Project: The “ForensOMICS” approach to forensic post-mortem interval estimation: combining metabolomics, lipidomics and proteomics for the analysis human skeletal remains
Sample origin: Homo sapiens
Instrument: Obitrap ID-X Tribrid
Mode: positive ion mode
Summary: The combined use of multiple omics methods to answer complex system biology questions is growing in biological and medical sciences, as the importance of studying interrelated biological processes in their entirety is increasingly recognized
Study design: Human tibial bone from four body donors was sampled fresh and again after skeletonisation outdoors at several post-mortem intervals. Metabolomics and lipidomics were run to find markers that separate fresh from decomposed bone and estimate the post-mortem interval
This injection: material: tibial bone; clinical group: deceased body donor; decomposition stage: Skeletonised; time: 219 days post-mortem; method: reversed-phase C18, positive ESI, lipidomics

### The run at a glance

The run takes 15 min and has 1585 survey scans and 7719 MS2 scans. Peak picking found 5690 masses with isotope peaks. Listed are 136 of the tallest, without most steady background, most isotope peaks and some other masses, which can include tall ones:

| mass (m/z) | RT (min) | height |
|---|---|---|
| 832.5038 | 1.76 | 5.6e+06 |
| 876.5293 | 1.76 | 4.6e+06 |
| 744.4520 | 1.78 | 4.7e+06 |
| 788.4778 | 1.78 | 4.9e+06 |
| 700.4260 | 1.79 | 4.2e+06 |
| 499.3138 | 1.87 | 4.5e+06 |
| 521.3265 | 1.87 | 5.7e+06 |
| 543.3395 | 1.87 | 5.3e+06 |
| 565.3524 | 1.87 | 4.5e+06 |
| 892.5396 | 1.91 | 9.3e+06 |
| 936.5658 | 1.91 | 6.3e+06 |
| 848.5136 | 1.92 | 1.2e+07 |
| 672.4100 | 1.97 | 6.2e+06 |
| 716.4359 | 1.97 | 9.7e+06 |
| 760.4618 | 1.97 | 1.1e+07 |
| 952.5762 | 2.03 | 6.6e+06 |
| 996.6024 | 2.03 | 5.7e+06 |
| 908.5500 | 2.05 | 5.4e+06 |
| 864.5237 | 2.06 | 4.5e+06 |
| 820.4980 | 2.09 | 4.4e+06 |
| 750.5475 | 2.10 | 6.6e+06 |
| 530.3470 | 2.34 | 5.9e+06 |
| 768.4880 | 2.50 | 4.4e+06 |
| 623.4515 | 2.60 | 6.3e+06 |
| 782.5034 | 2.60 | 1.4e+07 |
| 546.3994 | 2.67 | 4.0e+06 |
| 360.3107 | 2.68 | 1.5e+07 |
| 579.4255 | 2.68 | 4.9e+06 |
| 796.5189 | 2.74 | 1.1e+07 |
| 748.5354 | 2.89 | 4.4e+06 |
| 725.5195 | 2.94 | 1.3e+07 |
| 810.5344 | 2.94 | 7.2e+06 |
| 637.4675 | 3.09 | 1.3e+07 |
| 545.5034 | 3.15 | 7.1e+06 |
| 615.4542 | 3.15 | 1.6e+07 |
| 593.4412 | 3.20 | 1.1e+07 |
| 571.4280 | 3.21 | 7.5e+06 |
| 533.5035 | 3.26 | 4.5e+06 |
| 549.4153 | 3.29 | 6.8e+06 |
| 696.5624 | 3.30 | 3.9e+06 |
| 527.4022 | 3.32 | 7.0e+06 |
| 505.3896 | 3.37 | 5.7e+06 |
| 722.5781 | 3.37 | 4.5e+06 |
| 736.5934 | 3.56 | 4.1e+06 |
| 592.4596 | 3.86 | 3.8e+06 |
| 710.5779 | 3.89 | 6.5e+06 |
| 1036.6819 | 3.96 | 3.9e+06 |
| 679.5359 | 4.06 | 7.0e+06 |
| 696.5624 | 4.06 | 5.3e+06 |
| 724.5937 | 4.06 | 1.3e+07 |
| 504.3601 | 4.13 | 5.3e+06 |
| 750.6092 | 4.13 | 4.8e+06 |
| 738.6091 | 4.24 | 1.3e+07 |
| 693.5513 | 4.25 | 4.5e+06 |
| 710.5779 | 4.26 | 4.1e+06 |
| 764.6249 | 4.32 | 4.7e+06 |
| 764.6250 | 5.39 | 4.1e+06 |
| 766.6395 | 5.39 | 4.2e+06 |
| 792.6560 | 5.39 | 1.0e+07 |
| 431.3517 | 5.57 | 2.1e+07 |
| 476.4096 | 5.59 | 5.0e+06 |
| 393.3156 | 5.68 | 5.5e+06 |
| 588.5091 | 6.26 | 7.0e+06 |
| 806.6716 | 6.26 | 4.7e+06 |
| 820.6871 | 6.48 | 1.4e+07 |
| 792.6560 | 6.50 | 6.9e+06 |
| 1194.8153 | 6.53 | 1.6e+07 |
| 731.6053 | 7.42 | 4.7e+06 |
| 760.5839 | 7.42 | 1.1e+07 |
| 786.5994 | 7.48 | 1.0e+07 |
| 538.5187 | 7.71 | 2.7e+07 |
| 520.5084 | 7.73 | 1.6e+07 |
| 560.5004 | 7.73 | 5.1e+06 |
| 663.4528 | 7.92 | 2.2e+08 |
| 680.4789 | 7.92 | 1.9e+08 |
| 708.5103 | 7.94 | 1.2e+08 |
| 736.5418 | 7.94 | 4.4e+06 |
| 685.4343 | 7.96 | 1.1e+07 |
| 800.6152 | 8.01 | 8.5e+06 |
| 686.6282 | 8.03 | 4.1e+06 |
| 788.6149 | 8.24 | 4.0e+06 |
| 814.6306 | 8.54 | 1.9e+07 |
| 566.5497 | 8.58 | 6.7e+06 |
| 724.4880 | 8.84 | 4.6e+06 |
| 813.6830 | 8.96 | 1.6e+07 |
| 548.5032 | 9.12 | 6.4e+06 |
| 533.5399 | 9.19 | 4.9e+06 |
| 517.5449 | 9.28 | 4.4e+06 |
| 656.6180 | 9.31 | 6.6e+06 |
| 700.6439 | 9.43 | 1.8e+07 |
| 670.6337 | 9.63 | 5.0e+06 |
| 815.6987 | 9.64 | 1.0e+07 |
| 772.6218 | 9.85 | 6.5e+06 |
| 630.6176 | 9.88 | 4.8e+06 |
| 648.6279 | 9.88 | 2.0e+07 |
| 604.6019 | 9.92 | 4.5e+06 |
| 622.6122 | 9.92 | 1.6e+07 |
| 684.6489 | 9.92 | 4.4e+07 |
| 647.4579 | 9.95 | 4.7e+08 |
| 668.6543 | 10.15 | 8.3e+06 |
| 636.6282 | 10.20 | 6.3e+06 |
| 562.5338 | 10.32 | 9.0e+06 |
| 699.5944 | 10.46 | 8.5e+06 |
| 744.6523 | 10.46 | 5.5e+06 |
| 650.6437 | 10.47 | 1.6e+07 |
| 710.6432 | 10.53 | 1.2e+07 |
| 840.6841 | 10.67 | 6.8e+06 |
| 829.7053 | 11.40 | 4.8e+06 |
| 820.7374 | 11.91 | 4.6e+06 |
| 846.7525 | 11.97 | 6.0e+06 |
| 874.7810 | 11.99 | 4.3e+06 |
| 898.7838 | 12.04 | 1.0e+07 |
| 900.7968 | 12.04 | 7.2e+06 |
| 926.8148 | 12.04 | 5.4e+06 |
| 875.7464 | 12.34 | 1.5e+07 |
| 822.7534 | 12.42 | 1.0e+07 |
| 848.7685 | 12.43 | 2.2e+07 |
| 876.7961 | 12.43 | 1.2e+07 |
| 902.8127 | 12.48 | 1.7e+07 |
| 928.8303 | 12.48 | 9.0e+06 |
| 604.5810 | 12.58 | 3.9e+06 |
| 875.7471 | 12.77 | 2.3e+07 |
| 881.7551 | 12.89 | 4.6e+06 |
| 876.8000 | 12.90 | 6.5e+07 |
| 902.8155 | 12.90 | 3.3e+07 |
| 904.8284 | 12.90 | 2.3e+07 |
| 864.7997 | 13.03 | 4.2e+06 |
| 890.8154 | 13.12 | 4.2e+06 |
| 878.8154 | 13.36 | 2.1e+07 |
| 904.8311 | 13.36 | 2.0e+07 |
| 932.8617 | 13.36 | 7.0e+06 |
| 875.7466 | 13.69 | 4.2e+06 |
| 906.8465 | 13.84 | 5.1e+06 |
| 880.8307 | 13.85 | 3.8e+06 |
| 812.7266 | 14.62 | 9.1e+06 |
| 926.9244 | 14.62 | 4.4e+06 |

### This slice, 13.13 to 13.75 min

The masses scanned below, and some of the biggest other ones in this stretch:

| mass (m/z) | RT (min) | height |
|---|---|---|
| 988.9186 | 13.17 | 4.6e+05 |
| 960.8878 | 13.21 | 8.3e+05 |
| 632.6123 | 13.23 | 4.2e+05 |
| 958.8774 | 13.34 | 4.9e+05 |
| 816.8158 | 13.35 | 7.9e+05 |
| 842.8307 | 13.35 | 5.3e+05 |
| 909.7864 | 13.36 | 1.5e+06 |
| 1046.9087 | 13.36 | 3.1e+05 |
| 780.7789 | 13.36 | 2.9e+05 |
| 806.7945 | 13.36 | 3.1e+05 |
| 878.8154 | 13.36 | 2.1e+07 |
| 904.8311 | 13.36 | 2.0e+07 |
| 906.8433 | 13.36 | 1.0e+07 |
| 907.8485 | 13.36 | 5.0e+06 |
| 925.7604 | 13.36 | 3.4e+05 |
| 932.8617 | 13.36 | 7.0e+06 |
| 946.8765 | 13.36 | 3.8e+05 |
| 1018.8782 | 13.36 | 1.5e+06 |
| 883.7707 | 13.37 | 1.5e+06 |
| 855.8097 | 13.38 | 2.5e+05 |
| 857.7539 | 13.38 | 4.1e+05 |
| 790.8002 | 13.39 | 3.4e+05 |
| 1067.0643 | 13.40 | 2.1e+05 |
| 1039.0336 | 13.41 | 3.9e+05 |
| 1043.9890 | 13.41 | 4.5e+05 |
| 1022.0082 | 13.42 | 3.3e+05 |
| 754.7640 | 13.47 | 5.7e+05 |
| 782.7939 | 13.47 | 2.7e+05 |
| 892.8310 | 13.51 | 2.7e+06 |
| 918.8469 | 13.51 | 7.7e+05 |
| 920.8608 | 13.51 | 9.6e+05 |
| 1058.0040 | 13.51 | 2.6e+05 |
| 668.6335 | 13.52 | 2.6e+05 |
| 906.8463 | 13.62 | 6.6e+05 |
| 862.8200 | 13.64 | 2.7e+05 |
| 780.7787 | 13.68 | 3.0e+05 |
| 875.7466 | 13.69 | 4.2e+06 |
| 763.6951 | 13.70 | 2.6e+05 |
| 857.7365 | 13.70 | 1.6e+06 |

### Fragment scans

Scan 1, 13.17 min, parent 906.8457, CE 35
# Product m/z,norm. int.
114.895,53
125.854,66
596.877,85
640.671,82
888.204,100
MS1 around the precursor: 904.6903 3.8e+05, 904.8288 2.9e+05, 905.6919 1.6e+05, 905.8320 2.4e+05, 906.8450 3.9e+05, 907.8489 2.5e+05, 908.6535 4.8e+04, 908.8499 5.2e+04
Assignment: Best ion formula, uncertain: C57H112NO6+. Much of the strong signal is not assigned to this ion.

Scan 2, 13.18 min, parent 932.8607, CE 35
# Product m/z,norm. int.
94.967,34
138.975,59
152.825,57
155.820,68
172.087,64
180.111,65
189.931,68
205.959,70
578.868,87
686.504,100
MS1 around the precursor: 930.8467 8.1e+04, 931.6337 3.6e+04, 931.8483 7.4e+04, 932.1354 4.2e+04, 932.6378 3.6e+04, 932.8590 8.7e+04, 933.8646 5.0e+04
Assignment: Best ion formula, uncertain: C59H114NO6+. This scan alone may not settle the call. Much of the strong signal is not assigned to this ion.

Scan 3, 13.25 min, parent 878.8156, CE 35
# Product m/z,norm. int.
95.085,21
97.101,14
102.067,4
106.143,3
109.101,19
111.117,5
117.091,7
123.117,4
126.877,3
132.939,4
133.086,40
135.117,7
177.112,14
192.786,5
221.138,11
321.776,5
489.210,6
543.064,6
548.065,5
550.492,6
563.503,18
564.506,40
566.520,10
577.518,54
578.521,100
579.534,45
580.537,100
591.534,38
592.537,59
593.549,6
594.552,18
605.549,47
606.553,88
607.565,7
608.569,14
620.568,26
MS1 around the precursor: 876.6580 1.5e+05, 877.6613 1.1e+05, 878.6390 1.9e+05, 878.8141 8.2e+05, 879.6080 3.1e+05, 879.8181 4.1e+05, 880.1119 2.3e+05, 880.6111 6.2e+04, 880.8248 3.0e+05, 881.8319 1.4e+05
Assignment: Level 3: TG 52:1 | C55H104O6 | [M+NH4]+.
Peaks: m/z 95.085 C7H11+; m/z 97.101 C7H13+; m/z 109.101 C8H13+; m/z 111.117 C8H15+; m/z 117.091 C6H13O2+; m/z 135.117 C10H15+; m/z 563.503 C36H67O4+; m/z 577.518 C37H69O4+; m/z 579.534 C37H71O4+; m/z 591.534 C38H71O4+; m/z 593.549 C38H73O4+; m/z 605.549 C39H73O4+; m/z 607.565 C39H75O4+

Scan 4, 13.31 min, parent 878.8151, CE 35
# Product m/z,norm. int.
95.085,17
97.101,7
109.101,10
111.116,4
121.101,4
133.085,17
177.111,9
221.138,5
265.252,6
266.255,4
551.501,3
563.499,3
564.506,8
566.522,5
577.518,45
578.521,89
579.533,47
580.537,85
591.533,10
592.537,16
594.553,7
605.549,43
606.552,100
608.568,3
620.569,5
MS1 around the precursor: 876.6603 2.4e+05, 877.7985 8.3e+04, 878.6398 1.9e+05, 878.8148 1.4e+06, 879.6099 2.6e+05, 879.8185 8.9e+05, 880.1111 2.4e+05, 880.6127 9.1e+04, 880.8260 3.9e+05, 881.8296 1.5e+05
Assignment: Lipid: TG 52:1 (C55H104O6, [M+NH4]+).
Peaks: m/z 95.085 C7H11+; m/z 97.101 C7H13+; m/z 109.101 C8H13+; m/z 111.116 C8H15+; m/z 265.252 C18H33O+; m/z 577.518 C37H69O4+; m/z 579.533 C37H71O4+; m/z 591.533 C38H71O4+; m/z 605.549 C39H73O4+

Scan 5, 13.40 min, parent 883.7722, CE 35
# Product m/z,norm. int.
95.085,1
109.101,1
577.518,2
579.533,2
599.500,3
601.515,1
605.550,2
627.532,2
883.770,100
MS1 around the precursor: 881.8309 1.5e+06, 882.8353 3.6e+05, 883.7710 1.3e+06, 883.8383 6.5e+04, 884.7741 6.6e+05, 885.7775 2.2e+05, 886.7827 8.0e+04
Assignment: Appears at about the same time as scan 3, and together they fit one molecule, C55H104O6, as [M+NH4]+ there and [M+Na]+ here. So this ion is probably C55H104NaO6+.
Peaks: m/z 95.085 C7H11+; m/z 109.101 C8H13+; m/z 577.518 C37H69O4+; m/z 579.533 C37H71O4+; m/z 599.500 C37H68NaO4+; m/z 601.515 C37H70NaO4+; m/z 605.550 C39H73O4+; m/z 627.532 C39H72NaO4+; m/z 883.770 C55H104NaO6+ (precursor)

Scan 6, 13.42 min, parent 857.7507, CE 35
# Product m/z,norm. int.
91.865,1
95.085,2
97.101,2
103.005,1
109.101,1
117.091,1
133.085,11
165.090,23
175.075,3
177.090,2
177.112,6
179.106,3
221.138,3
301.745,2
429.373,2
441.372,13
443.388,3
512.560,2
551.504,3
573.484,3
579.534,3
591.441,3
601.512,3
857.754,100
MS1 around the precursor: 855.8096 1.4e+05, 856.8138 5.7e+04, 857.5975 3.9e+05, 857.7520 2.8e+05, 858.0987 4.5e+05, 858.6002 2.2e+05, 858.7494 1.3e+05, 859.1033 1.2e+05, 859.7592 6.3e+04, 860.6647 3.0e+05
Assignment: Fragments with one fitting formula: 117.091 C6H13O2+, 97.101 C7H13+, 95.085 C7H11+. No confident formula. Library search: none. The spectrum may be mixed.

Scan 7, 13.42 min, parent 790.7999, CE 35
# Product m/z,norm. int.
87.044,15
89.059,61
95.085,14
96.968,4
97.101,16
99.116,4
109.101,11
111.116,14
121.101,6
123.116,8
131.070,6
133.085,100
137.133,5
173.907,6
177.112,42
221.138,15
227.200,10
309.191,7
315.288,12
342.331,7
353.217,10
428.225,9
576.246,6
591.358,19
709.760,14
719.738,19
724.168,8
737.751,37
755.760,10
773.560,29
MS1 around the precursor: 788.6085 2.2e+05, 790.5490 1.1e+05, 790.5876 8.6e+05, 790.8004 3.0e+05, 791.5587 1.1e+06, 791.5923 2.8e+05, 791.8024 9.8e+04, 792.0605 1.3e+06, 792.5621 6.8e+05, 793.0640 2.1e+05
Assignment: Best ion formula, uncertain: C52H104NO3+. Estimated probability 0.59. The spectrum may be mixed.
Peaks: m/z 87.044 C4H7O2+; m/z 95.085 C7H11+; m/z 97.101 C7H13+; m/z 109.101 C8H13+; m/z 111.116 C8H15+; m/z 121.101 C9H13+; m/z 123.116 C9H15+; m/z 131.070 C6H11O3+; m/z 137.133 C10H17+; m/z 227.200 C14H27O2+; m/z 315.288 C19H39O3+; m/z 719.738 C52H95+; m/z 737.751 C52H97O+ (2 H2O + NH3 lost); m/z 755.760 C52H99O2+ (H2O + NH3 lost)

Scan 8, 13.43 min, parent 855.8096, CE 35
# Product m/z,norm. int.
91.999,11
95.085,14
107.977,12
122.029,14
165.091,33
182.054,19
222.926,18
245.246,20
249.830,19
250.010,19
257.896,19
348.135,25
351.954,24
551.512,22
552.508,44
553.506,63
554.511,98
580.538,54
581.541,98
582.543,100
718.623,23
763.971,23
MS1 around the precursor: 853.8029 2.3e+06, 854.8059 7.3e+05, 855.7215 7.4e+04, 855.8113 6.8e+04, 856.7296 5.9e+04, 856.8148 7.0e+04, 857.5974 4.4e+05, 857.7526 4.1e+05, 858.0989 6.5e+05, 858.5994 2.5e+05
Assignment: Fragments with one fitting formula: 165.091 C10H13O2+, 95.085 C7H11+. No confident formula. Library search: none. The spectrum may be mixed.

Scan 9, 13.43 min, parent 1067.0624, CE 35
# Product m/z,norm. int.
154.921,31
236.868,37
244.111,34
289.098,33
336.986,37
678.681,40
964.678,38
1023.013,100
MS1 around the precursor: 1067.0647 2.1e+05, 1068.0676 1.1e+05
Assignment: Best ion formula, uncertain: C48H27O29+. Much of the strong signal is not assigned to this ion.

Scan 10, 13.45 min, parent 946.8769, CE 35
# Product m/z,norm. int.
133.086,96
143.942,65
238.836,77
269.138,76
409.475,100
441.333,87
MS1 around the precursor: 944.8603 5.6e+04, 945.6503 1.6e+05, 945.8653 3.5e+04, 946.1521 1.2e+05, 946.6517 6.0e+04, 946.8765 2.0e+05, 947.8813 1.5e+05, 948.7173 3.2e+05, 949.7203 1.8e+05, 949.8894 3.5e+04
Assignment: Best ion formula, uncertain: C60H116NO6+.
Peaks: m/z 269.138 C14H21O5+; m/z 409.475 C29H61+

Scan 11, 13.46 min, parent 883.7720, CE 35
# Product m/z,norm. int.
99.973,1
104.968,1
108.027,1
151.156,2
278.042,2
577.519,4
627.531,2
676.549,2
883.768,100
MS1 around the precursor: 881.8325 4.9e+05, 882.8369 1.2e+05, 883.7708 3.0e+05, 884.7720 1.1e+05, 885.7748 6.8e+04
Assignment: This mass peaks at the same time as that of scan 3, and the two masses fit one molecule, C55H104O6, as [M+NH4]+ there and [M+Na]+ here. The ion is then C55H104NaO6+.

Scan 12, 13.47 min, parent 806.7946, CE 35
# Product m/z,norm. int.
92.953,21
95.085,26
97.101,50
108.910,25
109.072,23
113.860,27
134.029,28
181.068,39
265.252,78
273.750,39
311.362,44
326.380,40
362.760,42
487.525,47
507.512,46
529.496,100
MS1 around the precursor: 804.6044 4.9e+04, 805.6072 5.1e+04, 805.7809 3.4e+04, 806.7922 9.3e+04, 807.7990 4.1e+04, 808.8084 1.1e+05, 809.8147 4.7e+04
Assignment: Fragments with one fitting formula: 97.101 C7H13+, 95.085 C7H11+. No confident formula. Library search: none.

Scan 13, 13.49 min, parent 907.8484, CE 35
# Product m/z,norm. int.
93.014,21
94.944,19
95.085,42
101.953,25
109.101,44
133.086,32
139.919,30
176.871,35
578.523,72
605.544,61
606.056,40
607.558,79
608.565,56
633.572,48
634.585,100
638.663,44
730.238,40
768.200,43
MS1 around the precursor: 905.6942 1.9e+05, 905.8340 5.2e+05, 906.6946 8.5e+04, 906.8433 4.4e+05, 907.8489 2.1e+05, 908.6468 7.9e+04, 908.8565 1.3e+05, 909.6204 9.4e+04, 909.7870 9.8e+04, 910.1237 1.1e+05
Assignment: Best ion formula, uncertain: C57H112NO6+. What was isolated is the M+1 isotope of that ion.

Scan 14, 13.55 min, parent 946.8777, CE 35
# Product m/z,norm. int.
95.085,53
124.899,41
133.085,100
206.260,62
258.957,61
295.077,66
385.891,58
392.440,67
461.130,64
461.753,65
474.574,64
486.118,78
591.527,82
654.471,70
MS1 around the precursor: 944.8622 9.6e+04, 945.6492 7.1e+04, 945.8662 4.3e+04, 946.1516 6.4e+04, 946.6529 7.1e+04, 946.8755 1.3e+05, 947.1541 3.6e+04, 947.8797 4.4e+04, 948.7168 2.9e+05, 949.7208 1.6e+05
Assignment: Best ion formula, uncertain: C60H116NO6+.

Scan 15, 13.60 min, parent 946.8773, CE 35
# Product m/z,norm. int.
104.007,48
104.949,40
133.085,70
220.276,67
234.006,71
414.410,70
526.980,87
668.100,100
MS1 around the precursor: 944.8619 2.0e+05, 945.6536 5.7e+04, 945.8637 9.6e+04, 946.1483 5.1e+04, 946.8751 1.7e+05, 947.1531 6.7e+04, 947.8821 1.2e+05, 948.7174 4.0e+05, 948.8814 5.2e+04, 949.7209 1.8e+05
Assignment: Best ion formula, uncertain: C60H116NO6+. Much of the strong signal is not assigned to this ion.

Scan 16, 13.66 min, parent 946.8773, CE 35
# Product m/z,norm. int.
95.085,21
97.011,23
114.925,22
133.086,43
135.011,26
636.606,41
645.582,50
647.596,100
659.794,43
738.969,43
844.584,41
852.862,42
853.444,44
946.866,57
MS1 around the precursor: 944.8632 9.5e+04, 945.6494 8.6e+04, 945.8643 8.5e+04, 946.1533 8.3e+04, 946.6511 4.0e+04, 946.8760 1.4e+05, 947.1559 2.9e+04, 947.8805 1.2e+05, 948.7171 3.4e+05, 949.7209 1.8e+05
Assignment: Best ion formula, uncertain: C60H116NO6+.

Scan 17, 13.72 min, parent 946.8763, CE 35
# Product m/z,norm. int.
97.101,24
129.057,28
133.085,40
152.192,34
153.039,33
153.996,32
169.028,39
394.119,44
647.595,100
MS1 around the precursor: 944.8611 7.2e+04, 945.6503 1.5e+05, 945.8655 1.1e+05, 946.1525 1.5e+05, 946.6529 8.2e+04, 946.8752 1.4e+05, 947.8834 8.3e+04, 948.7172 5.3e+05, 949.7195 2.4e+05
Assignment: Best ion formula, uncertain: C60H116NO6+. Estimated probability 0.72.
Peaks: m/z 97.101 C7H13+; m/z 153.039 C4H9O6+; m/z 647.595 C42H79O4+

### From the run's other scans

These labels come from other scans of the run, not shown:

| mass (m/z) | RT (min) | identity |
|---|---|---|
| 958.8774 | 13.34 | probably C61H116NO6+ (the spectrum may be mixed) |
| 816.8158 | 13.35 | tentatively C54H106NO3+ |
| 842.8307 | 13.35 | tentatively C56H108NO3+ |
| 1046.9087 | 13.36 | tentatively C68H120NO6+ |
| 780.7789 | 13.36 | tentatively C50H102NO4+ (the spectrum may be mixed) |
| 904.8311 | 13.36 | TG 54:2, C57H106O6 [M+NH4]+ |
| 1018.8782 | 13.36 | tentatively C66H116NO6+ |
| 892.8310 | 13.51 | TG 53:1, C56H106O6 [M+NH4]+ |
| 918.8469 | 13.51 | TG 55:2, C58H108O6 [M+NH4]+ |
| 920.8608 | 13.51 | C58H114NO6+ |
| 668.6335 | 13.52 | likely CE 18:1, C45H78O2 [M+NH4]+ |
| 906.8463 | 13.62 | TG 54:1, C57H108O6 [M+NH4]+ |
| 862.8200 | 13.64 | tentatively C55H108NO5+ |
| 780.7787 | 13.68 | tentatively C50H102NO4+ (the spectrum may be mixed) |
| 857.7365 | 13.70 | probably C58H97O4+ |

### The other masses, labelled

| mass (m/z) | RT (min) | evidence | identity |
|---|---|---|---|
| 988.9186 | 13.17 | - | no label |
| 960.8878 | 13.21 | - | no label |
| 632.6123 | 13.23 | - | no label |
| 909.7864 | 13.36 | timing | probably [M+Na]+ of the molecule that gives 904.8311 (TG 54:2) |
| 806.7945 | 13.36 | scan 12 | no label |
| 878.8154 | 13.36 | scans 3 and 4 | TG 52:1, C55H104O6 [M+NH4]+ |
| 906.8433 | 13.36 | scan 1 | tentatively C57H112NO6+ (the spectrum may be mixed) |
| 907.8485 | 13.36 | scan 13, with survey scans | probably an isotope peak of 906.8433 |
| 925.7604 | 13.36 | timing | probably [M+K]+ of the molecule that gives 904.8311 (TG 54:2) |
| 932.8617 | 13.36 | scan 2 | tentatively C59H114NO6+ (the spectrum may be mixed) |
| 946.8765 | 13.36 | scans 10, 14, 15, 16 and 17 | tentatively C60H116NO6+ |
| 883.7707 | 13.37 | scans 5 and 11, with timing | probably [M+Na]+ of the molecule that gives 878.8154 (TG 52:1) |
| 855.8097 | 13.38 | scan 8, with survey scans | probably an isotope peak of 852.7997 |
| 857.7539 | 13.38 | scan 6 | no label |
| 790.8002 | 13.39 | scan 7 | tentatively C52H104NO3+ (the spectrum may be mixed) |
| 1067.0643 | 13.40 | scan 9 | tentatively C48H27O29+ (the spectrum may be mixed) |
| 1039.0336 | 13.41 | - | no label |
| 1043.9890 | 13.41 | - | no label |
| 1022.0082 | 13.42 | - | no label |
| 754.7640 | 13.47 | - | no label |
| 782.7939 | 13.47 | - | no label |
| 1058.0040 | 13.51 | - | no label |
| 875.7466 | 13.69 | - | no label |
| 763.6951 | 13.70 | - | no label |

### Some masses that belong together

- At 13.36 min, 2 masses probably come from one molecule, TG 52:1 (C55H104O6): 878.8154 [M+NH4]+ and 883.7707 [M+Na]+.
- At 13.36 min, 3 masses probably come from one molecule, TG 54:2 (C57H106O6): 904.8311 [M+NH4]+, 909.7864 [M+Na]+ and 925.7604 [M+K]+.